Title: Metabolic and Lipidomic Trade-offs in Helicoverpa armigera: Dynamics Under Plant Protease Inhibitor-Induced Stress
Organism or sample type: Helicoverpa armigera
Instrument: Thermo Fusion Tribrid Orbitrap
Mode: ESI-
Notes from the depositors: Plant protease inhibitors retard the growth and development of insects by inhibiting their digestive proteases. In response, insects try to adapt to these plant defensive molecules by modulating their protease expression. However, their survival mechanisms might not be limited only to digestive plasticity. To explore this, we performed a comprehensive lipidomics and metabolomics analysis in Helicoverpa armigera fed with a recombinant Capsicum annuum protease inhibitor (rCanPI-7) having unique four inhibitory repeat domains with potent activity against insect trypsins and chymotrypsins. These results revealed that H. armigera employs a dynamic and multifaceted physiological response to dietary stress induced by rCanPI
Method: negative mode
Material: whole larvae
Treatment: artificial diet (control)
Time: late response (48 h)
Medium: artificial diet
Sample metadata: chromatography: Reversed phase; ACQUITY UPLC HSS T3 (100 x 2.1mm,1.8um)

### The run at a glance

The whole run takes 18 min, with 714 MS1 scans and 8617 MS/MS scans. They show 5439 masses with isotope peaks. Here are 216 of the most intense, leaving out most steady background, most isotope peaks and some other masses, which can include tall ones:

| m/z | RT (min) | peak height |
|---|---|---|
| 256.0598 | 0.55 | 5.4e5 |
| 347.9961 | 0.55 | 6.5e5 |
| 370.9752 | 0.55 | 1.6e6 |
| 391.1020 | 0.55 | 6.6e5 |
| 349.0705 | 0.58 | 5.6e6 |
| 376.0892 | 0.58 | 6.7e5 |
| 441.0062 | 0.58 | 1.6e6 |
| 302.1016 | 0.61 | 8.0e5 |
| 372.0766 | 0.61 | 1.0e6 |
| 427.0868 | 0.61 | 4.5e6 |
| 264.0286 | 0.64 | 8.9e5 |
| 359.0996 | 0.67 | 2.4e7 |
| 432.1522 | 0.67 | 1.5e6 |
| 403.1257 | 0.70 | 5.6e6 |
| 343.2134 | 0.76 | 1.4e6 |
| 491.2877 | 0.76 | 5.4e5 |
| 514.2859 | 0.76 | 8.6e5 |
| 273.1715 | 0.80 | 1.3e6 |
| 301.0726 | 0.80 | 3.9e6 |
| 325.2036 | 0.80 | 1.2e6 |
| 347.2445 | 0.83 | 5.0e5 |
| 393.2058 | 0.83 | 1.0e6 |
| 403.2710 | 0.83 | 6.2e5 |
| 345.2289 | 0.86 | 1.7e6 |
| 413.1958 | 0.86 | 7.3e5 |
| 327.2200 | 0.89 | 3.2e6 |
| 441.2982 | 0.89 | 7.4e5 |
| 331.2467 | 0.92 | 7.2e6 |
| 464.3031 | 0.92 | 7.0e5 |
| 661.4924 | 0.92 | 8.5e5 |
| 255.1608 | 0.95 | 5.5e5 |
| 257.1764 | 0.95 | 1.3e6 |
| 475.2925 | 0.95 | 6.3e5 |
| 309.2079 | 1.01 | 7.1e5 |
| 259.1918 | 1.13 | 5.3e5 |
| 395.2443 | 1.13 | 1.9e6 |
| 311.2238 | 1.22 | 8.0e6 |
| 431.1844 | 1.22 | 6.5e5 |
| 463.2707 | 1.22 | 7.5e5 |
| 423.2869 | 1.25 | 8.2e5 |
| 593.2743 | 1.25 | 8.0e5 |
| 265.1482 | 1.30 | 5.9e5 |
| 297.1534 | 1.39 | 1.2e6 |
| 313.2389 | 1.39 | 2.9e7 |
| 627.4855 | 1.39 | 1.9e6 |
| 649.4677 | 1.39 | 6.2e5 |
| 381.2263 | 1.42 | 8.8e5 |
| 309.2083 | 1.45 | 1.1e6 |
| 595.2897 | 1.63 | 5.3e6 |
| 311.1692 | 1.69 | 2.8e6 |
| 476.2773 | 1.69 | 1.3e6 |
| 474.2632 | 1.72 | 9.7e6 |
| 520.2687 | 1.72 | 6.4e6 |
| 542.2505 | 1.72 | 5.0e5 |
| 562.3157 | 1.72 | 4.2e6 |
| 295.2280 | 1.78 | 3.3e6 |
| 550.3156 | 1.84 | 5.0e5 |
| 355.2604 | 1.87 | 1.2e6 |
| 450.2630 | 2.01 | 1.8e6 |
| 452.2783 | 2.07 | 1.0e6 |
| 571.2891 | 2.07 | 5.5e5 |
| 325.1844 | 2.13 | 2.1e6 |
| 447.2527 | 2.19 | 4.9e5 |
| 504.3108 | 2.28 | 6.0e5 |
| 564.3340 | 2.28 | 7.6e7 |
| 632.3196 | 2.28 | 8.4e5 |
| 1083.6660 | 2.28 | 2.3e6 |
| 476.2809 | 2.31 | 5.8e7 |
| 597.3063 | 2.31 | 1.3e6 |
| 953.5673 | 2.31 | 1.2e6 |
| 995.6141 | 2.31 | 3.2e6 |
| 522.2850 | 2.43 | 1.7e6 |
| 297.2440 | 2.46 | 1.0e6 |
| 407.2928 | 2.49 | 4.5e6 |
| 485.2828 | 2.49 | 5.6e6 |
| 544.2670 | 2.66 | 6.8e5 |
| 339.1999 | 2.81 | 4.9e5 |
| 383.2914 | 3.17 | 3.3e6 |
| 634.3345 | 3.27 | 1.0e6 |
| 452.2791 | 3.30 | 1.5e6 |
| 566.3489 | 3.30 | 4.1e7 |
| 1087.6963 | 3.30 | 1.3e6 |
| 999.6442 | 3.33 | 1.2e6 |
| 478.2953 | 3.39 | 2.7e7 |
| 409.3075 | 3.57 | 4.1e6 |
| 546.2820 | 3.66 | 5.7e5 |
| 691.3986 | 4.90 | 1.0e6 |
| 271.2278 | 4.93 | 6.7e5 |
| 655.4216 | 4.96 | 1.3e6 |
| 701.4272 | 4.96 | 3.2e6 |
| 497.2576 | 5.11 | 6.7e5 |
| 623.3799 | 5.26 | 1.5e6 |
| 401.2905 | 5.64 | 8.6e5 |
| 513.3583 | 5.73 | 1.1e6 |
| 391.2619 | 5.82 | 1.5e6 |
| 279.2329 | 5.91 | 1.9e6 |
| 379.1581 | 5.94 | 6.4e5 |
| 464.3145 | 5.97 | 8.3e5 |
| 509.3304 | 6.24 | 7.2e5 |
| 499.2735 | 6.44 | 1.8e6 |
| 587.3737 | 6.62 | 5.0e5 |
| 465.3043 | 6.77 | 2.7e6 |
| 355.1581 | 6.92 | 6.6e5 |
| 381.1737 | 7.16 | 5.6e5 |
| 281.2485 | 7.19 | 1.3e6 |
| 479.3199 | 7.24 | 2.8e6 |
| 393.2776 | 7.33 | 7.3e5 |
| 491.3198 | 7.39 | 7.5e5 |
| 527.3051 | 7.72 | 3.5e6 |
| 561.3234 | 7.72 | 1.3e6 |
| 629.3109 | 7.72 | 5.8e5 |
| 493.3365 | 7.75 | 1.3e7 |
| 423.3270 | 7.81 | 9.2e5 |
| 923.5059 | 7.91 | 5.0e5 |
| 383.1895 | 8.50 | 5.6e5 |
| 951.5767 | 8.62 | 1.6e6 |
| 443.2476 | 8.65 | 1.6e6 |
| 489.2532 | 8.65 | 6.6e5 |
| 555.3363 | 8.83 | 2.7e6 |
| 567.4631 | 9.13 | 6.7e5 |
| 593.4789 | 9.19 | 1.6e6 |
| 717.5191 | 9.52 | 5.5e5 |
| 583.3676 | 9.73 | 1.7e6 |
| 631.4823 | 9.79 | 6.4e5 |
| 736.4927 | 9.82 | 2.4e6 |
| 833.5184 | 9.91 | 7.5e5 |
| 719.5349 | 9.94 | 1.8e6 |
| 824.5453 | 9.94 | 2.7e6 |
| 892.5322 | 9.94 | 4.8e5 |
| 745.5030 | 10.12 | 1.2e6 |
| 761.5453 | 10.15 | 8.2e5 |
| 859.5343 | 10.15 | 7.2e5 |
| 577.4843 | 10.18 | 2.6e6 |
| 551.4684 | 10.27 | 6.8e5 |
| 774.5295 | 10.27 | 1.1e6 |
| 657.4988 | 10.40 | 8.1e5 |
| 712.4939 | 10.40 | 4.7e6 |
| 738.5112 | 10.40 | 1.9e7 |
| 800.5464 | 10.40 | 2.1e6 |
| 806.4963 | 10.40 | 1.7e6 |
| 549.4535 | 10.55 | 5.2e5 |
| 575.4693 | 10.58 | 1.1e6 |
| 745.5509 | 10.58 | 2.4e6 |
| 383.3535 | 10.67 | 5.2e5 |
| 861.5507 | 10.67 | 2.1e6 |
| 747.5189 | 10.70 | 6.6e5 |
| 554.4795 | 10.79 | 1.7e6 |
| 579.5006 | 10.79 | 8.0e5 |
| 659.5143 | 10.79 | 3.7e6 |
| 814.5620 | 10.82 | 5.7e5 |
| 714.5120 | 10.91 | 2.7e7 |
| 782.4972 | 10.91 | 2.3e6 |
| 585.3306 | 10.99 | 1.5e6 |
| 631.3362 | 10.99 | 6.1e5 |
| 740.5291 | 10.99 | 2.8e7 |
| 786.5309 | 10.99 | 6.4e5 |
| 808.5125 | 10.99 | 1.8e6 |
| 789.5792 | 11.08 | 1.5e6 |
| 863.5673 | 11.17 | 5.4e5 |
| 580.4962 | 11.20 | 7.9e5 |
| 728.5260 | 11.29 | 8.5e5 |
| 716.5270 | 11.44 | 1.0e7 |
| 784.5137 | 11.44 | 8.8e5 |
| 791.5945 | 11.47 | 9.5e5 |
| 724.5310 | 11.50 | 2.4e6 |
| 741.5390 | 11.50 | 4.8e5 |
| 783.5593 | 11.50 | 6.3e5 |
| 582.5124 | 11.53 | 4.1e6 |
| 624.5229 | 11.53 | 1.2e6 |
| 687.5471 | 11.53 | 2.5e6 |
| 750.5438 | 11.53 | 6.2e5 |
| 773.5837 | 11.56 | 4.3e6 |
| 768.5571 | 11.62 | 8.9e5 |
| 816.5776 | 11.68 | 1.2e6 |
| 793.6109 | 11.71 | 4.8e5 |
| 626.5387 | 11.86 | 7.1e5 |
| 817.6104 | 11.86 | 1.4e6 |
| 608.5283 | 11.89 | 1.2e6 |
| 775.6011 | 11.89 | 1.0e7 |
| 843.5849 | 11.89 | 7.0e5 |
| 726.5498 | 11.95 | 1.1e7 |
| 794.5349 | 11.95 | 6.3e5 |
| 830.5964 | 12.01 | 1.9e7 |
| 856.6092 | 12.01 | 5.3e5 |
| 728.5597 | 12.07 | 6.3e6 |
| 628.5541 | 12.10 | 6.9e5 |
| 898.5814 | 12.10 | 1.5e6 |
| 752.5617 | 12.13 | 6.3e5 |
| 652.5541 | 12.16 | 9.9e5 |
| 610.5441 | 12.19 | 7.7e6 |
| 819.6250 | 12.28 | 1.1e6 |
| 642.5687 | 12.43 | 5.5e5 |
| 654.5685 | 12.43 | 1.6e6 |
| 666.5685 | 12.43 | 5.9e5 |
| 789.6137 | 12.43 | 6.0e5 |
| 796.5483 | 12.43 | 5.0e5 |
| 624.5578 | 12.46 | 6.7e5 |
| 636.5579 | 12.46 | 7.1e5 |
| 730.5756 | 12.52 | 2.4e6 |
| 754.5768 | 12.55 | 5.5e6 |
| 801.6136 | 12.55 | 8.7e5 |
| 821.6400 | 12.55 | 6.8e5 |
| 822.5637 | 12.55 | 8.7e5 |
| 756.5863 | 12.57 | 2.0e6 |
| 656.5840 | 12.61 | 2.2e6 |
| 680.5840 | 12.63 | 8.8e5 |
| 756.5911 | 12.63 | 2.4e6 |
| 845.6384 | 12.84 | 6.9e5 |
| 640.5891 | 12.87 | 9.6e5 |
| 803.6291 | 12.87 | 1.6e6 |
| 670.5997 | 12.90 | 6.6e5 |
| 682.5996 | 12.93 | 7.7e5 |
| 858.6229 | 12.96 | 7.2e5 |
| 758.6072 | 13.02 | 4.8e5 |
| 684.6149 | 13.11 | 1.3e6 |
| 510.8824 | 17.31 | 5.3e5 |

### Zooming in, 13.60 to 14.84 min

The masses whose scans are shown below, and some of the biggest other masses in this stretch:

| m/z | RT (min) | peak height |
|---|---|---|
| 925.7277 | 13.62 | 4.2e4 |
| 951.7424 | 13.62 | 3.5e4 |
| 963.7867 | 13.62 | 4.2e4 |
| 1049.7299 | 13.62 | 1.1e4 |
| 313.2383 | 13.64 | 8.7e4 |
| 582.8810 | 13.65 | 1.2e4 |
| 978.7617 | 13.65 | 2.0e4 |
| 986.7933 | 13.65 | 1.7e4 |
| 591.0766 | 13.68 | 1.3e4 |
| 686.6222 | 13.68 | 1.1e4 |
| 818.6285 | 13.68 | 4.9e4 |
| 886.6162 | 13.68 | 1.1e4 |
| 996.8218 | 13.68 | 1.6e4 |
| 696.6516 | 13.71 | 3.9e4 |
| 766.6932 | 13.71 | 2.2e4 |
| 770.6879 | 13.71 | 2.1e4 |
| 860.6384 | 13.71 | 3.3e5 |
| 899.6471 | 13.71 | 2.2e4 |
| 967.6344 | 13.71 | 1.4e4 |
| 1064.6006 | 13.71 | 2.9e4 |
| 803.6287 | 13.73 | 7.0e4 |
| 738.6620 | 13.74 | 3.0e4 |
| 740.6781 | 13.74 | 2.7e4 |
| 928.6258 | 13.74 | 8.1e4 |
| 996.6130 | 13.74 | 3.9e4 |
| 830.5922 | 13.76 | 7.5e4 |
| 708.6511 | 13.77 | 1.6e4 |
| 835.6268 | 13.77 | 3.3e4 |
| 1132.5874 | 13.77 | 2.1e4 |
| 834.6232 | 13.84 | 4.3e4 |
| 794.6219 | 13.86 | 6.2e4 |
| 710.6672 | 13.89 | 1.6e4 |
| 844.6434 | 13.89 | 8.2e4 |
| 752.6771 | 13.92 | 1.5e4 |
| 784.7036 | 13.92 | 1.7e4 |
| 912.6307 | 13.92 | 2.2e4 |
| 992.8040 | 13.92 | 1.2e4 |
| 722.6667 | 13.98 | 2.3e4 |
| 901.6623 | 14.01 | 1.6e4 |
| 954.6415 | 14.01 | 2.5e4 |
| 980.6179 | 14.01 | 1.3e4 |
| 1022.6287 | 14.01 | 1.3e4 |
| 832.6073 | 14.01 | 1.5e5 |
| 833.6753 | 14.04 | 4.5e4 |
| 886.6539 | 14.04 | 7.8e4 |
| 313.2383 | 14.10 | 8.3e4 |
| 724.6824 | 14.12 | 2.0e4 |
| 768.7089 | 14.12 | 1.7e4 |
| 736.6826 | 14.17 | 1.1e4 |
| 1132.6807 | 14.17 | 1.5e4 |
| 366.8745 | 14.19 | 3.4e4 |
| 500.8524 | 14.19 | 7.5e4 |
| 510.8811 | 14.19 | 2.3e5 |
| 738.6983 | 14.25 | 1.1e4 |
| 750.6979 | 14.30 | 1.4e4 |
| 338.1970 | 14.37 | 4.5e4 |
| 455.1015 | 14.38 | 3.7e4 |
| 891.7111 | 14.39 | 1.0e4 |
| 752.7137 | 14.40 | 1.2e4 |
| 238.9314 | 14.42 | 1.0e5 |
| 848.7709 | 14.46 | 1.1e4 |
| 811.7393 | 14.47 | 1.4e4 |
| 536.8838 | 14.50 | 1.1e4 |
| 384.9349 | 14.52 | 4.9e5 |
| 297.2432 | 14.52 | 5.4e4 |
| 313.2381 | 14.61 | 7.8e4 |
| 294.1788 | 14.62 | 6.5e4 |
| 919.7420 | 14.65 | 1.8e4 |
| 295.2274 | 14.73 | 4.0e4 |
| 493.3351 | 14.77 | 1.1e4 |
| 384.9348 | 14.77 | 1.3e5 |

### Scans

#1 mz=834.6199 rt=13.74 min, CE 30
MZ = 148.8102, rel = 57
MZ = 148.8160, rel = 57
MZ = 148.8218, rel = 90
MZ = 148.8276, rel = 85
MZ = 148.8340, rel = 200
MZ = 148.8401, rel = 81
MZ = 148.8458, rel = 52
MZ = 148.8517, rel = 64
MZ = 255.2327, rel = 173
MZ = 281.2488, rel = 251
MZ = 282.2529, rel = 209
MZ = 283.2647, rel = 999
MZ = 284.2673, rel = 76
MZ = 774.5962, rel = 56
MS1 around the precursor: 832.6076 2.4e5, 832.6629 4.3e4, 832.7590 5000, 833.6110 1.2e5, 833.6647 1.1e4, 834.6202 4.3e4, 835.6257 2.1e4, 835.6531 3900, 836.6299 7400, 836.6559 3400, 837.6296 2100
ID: Fragments are those of a phosphatidylcholine. Mass fits PC 18:0_18:0, C44H88NO8P, as [M+HCOO]-. The spectrum gives chain length, not branching or attachment site.
Assigned peaks: 255.2327 C16H31O2-; 281.2488 C18H33O2-; 283.2647 C18H35O2-

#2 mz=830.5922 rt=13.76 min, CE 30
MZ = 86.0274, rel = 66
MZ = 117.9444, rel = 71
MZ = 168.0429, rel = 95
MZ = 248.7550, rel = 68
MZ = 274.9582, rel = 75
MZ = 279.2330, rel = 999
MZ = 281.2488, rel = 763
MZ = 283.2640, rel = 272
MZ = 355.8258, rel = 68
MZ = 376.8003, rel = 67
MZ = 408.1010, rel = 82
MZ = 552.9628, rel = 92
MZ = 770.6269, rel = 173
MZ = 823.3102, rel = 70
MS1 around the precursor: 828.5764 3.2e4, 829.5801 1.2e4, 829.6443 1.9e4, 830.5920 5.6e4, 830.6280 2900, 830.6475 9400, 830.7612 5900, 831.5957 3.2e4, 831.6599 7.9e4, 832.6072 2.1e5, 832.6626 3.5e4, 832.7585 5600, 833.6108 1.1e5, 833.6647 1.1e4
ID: Ion C45H85NO10P-, likely [M+HCOO]- of C44H84NO8P; structure open. Likely class: Glycerophospholipids.
Assigned peaks: 168.0429 C4H11NO4P-; 279.2330 C18H31O2-; 281.2488 C18H33O2-; 283.2640 C18H35O2-

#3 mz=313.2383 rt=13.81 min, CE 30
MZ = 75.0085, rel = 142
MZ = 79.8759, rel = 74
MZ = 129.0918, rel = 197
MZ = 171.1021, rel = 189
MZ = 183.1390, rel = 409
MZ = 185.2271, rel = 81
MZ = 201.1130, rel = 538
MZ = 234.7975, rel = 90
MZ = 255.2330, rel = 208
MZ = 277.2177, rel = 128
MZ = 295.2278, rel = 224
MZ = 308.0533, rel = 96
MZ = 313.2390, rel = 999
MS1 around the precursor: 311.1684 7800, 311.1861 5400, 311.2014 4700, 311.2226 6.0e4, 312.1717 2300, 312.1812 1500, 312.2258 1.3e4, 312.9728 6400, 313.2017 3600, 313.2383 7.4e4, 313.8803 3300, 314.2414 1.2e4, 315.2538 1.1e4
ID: Composition C18H33O4-; not identified further. Possibly formed in the source.
Assigned peaks: 75.0085 C2H3O3-; 129.0918 C7H13O2-; 171.1021 C9H15O3-; 183.1390 C11H19O2-; 185.2271 C13H29-; 201.1130 C10H17O4-; 255.2330 C16H31O2-; 277.2177 C18H29O2-; 295.2278 C18H31O3-; 313.2390 precursor

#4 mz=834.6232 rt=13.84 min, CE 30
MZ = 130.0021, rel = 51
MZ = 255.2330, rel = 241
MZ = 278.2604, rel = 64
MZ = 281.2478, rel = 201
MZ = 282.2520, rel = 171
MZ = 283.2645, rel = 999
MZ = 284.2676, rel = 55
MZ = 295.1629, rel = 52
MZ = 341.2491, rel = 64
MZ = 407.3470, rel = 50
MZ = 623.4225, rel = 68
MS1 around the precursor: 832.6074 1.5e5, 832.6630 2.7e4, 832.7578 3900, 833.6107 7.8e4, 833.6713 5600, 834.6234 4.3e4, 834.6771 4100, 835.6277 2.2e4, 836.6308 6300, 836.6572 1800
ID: Composition C45H89NO10P-; not identified further.
Assigned peaks: 255.2330 C16H31O2-; 281.2478 C18H33O2-; 283.2645 C18H35O2-; 341.2491 C23H33O2-

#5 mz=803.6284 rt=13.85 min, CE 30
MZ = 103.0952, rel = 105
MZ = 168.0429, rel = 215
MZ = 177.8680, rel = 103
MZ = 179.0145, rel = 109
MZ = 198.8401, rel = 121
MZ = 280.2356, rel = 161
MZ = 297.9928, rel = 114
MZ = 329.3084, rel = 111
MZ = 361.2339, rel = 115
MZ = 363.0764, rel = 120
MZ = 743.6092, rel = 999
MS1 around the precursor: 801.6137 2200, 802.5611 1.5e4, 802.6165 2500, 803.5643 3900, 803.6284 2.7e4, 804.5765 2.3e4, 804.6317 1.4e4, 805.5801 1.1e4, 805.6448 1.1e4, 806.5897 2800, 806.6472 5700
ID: Level 3: SM 38:1;O2 | C43H87N2O6P | [M+HCOO]-. Sum composition; the individual chains are not resolved.
Assigned peaks: 168.0429 C4H11NO4P-; 743.6092 C42H84N2O6P-

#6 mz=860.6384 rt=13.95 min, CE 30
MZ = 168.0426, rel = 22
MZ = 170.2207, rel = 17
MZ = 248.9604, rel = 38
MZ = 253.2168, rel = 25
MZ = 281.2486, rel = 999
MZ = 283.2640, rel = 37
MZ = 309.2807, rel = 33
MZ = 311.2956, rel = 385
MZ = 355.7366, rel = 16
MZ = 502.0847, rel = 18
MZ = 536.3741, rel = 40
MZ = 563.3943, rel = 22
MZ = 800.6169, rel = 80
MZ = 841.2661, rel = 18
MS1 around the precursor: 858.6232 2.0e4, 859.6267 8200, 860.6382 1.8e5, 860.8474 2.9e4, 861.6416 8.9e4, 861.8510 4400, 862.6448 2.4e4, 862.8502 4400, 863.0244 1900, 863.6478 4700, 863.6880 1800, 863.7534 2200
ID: Fragments are those of a phosphatidylcholine. Mass fits PC 18:1_20:0, C46H90NO8P, as [M+HCOO]-.
Assigned peaks: 281.2486 C18H33O2-; 311.2956 C20H39O2-; 800.6169 C45H87NO8P-

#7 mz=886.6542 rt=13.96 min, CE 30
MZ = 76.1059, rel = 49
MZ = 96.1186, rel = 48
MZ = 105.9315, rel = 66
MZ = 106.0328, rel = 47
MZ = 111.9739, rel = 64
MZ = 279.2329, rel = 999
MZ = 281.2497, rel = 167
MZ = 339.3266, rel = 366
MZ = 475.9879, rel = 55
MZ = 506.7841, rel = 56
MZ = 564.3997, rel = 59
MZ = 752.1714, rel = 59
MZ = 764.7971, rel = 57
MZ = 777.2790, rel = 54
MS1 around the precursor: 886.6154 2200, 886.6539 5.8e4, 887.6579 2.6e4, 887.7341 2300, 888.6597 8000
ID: Ion C49H93NO10P-, likely [M+HCOO]- of C48H92NO8P; structure open.
Assigned peaks: 279.2329 C18H31O2-; 281.2497 C18H33O2-; 339.3266 C22H43O2-; 564.3997 C29H59NO7P-

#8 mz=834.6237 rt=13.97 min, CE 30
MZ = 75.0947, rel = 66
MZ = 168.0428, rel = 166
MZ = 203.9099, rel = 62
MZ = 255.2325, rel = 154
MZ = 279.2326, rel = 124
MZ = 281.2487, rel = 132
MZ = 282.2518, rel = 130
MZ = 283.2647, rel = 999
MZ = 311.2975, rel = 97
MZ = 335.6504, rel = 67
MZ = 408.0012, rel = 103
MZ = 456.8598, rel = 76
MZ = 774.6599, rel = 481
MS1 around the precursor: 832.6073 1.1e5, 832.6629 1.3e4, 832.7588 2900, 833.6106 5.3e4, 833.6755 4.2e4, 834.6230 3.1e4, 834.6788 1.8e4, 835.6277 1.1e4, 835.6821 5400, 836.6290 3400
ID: Composition C45H89NO10P-; not identified further.
Assigned peaks: 168.0428 C4H11NO4P-; 255.2325 C16H31O2-; 279.2326 C18H31O2-; 281.2487 C18H33O2-; 283.2647 C18H35O2-; 311.2975 C20H39O2-

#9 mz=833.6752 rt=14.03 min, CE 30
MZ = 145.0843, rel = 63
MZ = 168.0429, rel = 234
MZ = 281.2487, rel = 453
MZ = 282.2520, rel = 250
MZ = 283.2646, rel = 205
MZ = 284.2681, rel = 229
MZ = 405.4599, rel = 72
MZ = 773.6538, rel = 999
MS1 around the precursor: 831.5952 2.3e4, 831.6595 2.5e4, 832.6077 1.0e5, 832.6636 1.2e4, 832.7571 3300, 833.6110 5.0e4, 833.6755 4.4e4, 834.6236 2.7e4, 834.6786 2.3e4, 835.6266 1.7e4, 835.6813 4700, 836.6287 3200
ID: Lipid SM 40:0;O2 (C45H93N2O6P, [M+HCOO]-); chains and positions are not fixed.
Assigned peaks: 168.0429 C4H11NO4P-; 281.2487 C18H33O2-; 283.2646 C18H35O2-; 773.6538 C44H90N2O6P-

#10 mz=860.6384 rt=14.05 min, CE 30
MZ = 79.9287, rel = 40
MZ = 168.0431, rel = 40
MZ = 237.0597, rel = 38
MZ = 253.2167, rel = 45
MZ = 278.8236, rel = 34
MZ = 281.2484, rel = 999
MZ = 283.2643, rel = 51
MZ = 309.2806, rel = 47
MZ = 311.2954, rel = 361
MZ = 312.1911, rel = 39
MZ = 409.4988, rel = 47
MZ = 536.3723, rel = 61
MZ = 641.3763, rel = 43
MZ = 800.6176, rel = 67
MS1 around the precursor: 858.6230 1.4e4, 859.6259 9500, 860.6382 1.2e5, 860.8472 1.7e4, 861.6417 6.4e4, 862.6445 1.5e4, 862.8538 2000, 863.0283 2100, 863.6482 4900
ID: phosphatidylcholine; PC 18:1_20:0; C46H90NO8P; [M+HCOO]-.
Assigned peaks: 253.2167 C16H29O2-; 281.2484 C18H33O2-; 283.2643 C18H35O2-; 309.2806 C20H37O2-; 311.2954 C20H39O2-; 536.3723 C27H55NO7P-; 800.6176 C45H87NO8P-

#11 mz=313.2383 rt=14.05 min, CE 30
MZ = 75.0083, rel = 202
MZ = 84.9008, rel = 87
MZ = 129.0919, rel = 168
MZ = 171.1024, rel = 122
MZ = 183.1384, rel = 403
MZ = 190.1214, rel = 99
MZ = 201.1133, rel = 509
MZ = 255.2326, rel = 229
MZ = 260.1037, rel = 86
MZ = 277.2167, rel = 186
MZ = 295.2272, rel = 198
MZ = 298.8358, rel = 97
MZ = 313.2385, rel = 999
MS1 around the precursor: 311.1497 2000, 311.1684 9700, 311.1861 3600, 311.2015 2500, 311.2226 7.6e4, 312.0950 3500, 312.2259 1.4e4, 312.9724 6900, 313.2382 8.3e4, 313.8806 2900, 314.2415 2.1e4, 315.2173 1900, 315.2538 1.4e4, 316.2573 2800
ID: Composition C18H33O4-; not identified further. Possibly formed in the source.
Assigned peaks: 75.0083 C2H3O3-; 129.0919 C7H13O2-; 171.1024 C9H15O3-; 183.1384 C11H19O2-; 201.1133 C10H17O4-; 255.2326 C16H31O2-; 277.2167 C18H29O2-; 295.2272 C18H31O3-; 313.2385 precursor

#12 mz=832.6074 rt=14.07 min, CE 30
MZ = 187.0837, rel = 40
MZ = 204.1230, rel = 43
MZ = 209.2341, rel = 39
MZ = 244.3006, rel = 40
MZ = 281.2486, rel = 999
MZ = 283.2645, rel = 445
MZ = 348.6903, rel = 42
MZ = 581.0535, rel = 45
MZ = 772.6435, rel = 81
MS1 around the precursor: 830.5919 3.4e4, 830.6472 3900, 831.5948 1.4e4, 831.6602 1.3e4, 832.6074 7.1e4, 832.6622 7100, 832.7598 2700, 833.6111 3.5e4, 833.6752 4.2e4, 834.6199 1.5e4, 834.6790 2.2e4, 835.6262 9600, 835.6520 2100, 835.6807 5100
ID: Ion C45H87NO10P-, likely [M+HCOO]- of C44H86NO8P; structure open.
Assigned peaks: 204.1230 C9H18NO4-; 281.2486 C18H33O2-; 283.2645 C18H35O2-

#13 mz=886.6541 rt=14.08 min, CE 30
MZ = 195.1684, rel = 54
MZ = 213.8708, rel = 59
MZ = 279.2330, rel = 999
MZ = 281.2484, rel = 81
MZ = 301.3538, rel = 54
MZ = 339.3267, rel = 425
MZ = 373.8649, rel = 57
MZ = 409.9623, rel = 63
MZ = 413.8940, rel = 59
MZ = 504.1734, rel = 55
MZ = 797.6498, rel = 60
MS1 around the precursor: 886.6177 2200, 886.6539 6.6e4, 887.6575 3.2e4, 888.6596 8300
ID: Ion C49H93NO10P-, likely [M+HCOO]- of C48H92NO8P; structure open.
Assigned peaks: 279.2330 C18H31O2-; 281.2484 C18H33O2-; 339.3267 C22H43O2-

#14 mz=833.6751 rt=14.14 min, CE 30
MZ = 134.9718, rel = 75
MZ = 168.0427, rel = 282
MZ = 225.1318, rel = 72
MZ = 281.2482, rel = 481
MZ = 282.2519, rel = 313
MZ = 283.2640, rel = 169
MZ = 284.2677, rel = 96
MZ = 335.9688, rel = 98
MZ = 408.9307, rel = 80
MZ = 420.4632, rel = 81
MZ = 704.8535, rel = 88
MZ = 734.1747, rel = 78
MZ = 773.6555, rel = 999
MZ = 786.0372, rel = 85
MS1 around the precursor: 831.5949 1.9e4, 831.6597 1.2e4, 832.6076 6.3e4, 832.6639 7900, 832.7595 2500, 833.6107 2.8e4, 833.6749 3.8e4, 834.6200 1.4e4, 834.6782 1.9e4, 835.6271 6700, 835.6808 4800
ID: [M+HCOO]- of SM 40:0;O2, C45H93N2O6P (rule-based lipid annotation). Sum composition; the individual chains are not resolved.
Assigned peaks: 168.0427 C4H11NO4P-; 281.2482 C18H33O2-; 283.2640 C18H35O2-; 773.6555 C44H90N2O6P-

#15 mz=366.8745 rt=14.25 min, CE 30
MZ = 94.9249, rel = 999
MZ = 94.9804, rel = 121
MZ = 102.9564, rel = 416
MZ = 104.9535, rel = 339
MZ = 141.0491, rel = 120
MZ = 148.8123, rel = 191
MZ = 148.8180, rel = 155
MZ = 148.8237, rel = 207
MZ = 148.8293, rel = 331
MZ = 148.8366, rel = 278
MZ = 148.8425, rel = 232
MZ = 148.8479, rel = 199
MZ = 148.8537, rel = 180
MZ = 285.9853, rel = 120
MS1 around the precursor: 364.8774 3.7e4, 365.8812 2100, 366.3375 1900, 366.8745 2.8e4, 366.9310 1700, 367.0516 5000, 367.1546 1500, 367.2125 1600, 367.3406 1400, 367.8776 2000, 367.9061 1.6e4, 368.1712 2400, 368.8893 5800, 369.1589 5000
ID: Likely inorganic or metal-containing ion.

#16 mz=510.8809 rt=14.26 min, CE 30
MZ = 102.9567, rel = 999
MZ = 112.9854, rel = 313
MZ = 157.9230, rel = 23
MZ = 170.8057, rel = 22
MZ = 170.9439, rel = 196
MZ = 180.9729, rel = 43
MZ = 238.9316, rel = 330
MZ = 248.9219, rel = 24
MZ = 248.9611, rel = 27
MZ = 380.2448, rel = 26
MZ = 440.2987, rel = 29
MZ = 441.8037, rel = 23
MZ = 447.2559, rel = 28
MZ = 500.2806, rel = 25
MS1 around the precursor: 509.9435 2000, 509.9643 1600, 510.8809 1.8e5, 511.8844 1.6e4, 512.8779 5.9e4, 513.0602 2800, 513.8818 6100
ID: Likely inorganic or metal-containing ion.

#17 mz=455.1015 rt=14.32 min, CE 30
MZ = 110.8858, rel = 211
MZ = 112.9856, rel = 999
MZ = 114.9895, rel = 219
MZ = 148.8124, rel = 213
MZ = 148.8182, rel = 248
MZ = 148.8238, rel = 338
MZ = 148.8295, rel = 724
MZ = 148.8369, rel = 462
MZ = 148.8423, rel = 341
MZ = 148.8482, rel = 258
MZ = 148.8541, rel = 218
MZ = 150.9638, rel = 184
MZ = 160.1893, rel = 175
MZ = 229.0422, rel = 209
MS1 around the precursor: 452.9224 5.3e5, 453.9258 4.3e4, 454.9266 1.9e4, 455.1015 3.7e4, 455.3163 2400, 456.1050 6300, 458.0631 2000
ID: Probably not a sample metabolite as such: magnesium adduct ion, MgC16H24O12Na-.

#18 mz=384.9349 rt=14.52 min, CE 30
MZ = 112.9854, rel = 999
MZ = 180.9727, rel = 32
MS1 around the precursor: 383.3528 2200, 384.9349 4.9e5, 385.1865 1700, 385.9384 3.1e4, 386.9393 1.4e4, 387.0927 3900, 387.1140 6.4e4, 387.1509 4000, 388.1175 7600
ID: Probably not a sample metabolite as such: salt cluster ion, C6O6F9Na2-.

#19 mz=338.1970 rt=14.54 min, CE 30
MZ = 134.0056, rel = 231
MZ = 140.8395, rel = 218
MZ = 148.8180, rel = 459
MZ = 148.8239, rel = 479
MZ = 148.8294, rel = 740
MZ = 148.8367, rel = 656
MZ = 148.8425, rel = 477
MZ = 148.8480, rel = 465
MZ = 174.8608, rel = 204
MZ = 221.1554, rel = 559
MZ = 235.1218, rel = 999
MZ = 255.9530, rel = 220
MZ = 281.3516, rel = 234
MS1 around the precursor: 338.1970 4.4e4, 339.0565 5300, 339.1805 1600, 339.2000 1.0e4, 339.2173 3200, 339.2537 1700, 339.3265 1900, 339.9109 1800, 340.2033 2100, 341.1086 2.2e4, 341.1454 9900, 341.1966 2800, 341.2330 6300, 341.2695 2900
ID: Best ion formula, uncertain: C18H28NO5-. A better scan would help confirm this. Some main peaks are unassigned, so the spectrum may be mixed.

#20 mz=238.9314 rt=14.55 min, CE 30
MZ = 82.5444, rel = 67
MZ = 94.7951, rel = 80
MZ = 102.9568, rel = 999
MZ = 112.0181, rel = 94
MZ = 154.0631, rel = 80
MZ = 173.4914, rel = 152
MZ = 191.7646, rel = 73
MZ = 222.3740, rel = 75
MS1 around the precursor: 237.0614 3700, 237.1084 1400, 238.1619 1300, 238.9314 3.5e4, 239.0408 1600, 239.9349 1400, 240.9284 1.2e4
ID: Likely inorganic or metal-containing ion. A better scan would help confirm this.

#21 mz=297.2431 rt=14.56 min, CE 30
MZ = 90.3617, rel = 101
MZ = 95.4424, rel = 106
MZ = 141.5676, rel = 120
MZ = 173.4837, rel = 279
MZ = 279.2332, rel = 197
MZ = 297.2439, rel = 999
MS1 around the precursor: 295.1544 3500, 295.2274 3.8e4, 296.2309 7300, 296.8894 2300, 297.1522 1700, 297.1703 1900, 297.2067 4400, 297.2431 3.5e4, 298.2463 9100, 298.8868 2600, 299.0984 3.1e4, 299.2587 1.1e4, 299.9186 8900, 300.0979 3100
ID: Composition C18H33O3-; not identified further. A better scan would help confirm this.

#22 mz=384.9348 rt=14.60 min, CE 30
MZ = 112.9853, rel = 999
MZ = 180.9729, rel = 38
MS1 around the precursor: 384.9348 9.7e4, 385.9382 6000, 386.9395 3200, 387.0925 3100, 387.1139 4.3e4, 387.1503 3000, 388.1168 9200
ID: Probably not a sample metabolite as such: salt cluster ion, C6O6F9Na2-.

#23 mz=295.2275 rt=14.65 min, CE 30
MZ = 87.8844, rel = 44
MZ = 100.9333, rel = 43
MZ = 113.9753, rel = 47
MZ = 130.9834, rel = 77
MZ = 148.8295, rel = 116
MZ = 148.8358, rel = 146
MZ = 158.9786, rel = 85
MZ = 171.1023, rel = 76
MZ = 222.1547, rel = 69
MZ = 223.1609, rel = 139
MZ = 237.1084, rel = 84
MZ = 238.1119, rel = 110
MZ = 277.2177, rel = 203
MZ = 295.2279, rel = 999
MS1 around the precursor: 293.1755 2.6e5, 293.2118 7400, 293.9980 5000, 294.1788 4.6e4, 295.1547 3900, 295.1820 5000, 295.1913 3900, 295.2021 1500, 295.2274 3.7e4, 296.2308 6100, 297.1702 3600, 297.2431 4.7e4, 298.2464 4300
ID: Composition C18H31O3-; not identified further.

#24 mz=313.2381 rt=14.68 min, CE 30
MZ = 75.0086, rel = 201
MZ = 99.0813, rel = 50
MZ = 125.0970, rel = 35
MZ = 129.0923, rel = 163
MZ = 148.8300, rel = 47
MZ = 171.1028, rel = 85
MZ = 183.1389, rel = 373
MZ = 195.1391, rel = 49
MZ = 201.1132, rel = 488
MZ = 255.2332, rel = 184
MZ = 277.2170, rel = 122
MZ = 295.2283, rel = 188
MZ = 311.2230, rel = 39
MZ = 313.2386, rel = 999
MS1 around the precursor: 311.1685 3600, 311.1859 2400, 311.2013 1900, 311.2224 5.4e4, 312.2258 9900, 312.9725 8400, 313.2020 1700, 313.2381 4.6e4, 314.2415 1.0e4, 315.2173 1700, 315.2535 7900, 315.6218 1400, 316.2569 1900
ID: Probably FA 18:1;O2, C18H34O4, as [M-H]-.
Assigned peaks: 75.0086 C2H3O3-; 99.0813 C6H11O-; 125.0970 C8H13O-; 129.0923 C7H13O2-; 171.1028 C9H15O3-; 183.1389 C11H19O2-; 195.1391 C12H19O2-; 201.1132 C10H17O4-; 255.2332 C16H31O2-; 277.2170 C18H29O2-; 295.2283 C18H31O3-; 313.2386 precursor

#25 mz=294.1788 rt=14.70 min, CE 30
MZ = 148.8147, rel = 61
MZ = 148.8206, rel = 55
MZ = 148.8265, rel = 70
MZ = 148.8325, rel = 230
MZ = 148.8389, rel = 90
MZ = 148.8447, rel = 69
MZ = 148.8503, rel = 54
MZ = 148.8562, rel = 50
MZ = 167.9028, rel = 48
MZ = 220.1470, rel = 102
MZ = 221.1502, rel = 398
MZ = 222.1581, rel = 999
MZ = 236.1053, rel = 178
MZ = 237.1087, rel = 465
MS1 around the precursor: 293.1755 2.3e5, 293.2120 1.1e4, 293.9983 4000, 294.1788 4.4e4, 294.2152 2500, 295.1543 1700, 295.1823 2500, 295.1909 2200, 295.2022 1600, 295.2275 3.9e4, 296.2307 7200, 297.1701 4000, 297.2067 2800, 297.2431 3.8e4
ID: Composition C17H25O4-; not identified further. The selected precursor is its M+1 isotope peak.

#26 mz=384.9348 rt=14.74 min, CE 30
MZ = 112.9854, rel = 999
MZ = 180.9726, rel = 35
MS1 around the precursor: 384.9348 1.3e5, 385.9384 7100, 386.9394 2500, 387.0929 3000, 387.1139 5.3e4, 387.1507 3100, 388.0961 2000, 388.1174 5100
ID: Probably not a sample metabolite as such: salt cluster ion, C6O6F9Na2-.

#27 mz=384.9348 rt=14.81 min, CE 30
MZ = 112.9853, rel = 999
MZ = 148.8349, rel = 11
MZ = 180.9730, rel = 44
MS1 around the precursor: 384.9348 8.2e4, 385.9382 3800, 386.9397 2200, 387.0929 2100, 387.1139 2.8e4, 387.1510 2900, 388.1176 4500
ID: Likely inorganic or metal-containing ion.

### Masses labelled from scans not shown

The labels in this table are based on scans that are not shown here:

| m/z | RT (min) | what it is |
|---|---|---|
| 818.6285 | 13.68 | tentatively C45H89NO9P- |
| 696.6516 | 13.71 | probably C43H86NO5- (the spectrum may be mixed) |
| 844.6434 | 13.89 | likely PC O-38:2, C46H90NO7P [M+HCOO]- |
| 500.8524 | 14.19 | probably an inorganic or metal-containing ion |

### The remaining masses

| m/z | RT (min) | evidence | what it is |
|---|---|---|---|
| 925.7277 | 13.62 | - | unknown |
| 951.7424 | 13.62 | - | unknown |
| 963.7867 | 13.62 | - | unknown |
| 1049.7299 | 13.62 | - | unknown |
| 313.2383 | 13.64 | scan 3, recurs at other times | C18H33O4- (perhaps background, or a peak's tail) |
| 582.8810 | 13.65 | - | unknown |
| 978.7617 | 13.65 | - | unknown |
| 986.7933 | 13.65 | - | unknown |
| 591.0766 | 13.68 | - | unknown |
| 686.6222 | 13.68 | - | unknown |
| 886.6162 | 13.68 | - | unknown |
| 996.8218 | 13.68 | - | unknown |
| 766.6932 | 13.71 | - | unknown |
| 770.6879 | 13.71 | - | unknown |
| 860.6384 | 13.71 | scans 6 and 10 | PC 18:1_20:0, C46H90NO8P [M+HCOO]- |
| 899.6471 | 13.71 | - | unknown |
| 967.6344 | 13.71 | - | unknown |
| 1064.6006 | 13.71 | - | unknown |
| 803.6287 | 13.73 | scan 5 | SM 38:1;O2, C43H87N2O6P [M+HCOO]- |
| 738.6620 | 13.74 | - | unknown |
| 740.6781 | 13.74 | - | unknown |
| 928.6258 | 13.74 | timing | probably [M+HCOO+HCOONa]- of the molecule that gives 860.6384 (PC 18:1_20:0) |
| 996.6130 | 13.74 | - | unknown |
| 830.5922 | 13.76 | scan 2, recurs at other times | probably C44H84NO8P [M+HCOO]- (perhaps background, or a peak's tail) |
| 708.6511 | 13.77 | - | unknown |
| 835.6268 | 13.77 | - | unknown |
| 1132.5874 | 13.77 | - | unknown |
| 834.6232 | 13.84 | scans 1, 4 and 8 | PC 18:0_18:0, C44H88NO8P [M+HCOO]- |
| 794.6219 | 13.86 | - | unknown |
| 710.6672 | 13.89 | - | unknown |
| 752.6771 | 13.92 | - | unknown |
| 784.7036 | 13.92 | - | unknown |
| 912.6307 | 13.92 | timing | probably [M+HCOO+HCOONa]- of the molecule that gives 844.6434 (likely PC O-38:2) |
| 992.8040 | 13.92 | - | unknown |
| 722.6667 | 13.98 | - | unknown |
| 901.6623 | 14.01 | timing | probably [M+HCOO+HCOONa]- of the molecule that gives 833.6753 (SM 40:0;O2) |
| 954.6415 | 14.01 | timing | probably [M+HCOO+HCOONa]- of the molecule that gives 886.6539 (C48H92NO8P) |
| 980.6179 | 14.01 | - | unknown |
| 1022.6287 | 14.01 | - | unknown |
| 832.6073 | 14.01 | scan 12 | probably C44H86NO8P [M+HCOO]- |
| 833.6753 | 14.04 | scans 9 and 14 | SM 40:0;O2, C45H93N2O6P [M+HCOO]- |
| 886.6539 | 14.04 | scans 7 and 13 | probably C48H92NO8P [M+HCOO]- |
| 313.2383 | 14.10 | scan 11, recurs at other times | C18H33O4- (perhaps background, or a peak's tail) |
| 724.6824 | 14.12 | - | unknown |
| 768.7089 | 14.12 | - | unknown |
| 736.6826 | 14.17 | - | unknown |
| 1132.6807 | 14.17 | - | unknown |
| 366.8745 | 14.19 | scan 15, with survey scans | probably an isotope peak of 364.8774 |
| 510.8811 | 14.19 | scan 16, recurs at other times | probably an inorganic or metal-containing ion (perhaps background, or a peak's tail) |
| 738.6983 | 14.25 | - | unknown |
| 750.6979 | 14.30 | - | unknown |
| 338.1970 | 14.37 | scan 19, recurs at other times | tentatively C18H28NO5- (the spectrum may be mixed) (perhaps background, or a peak's tail) |
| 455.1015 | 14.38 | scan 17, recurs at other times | probably a magnesium adduct ion (perhaps background, or a peak's tail) |
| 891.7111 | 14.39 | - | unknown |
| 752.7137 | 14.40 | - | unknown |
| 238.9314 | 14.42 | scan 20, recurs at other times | probably an inorganic or metal-containing ion (perhaps background, or a peak's tail) |
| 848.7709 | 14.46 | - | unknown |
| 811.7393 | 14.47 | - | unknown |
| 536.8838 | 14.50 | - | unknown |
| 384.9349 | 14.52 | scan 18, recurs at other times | probably a salt cluster ion (perhaps background, or a peak's tail) |
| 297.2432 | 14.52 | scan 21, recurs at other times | probably C18H33O3- (perhaps background, or a peak's tail) |
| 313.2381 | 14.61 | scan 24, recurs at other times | likely FA 18:1;O2, C18H34O4 [M-H]- (perhaps background, or a peak's tail) |
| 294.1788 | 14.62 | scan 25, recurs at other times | perhaps an isotope peak of C17H25O4- (perhaps background, or a peak's tail) |
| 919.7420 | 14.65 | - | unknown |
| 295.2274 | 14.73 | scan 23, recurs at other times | probably C18H31O3- (perhaps background, or a peak's tail) |
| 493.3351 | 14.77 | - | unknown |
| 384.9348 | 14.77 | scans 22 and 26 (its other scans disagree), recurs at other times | probably a salt cluster ion (perhaps background, or a peak's tail) |

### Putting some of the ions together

- At 13.71 min, 2 masses probably come from one molecule, PC 18:1_20:0 (C46H90NO8P): 860.6384 [M+HCOO]- and 928.6258 [M+HCOO+HCOONa]-.
- At 13.89 min, 2 masses probably come from one molecule, likely PC O-38:2 (C46H90NO7P): 844.6434 [M+HCOO]- and 912.6307 [M+HCOO+HCOONa]-.
- At 14.04 min, 2 masses probably come from one molecule, SM 40:0;O2 (C45H93N2O6P): 833.6753 [M+HCOO]- and 901.6623 [M+HCOO+HCOONa]-.
- At 14.04 min, 2 masses probably come from one molecule, C48H92NO8P: 886.6539 [M+HCOO]- and 954.6415 [M+HCOO+HCOONa]-.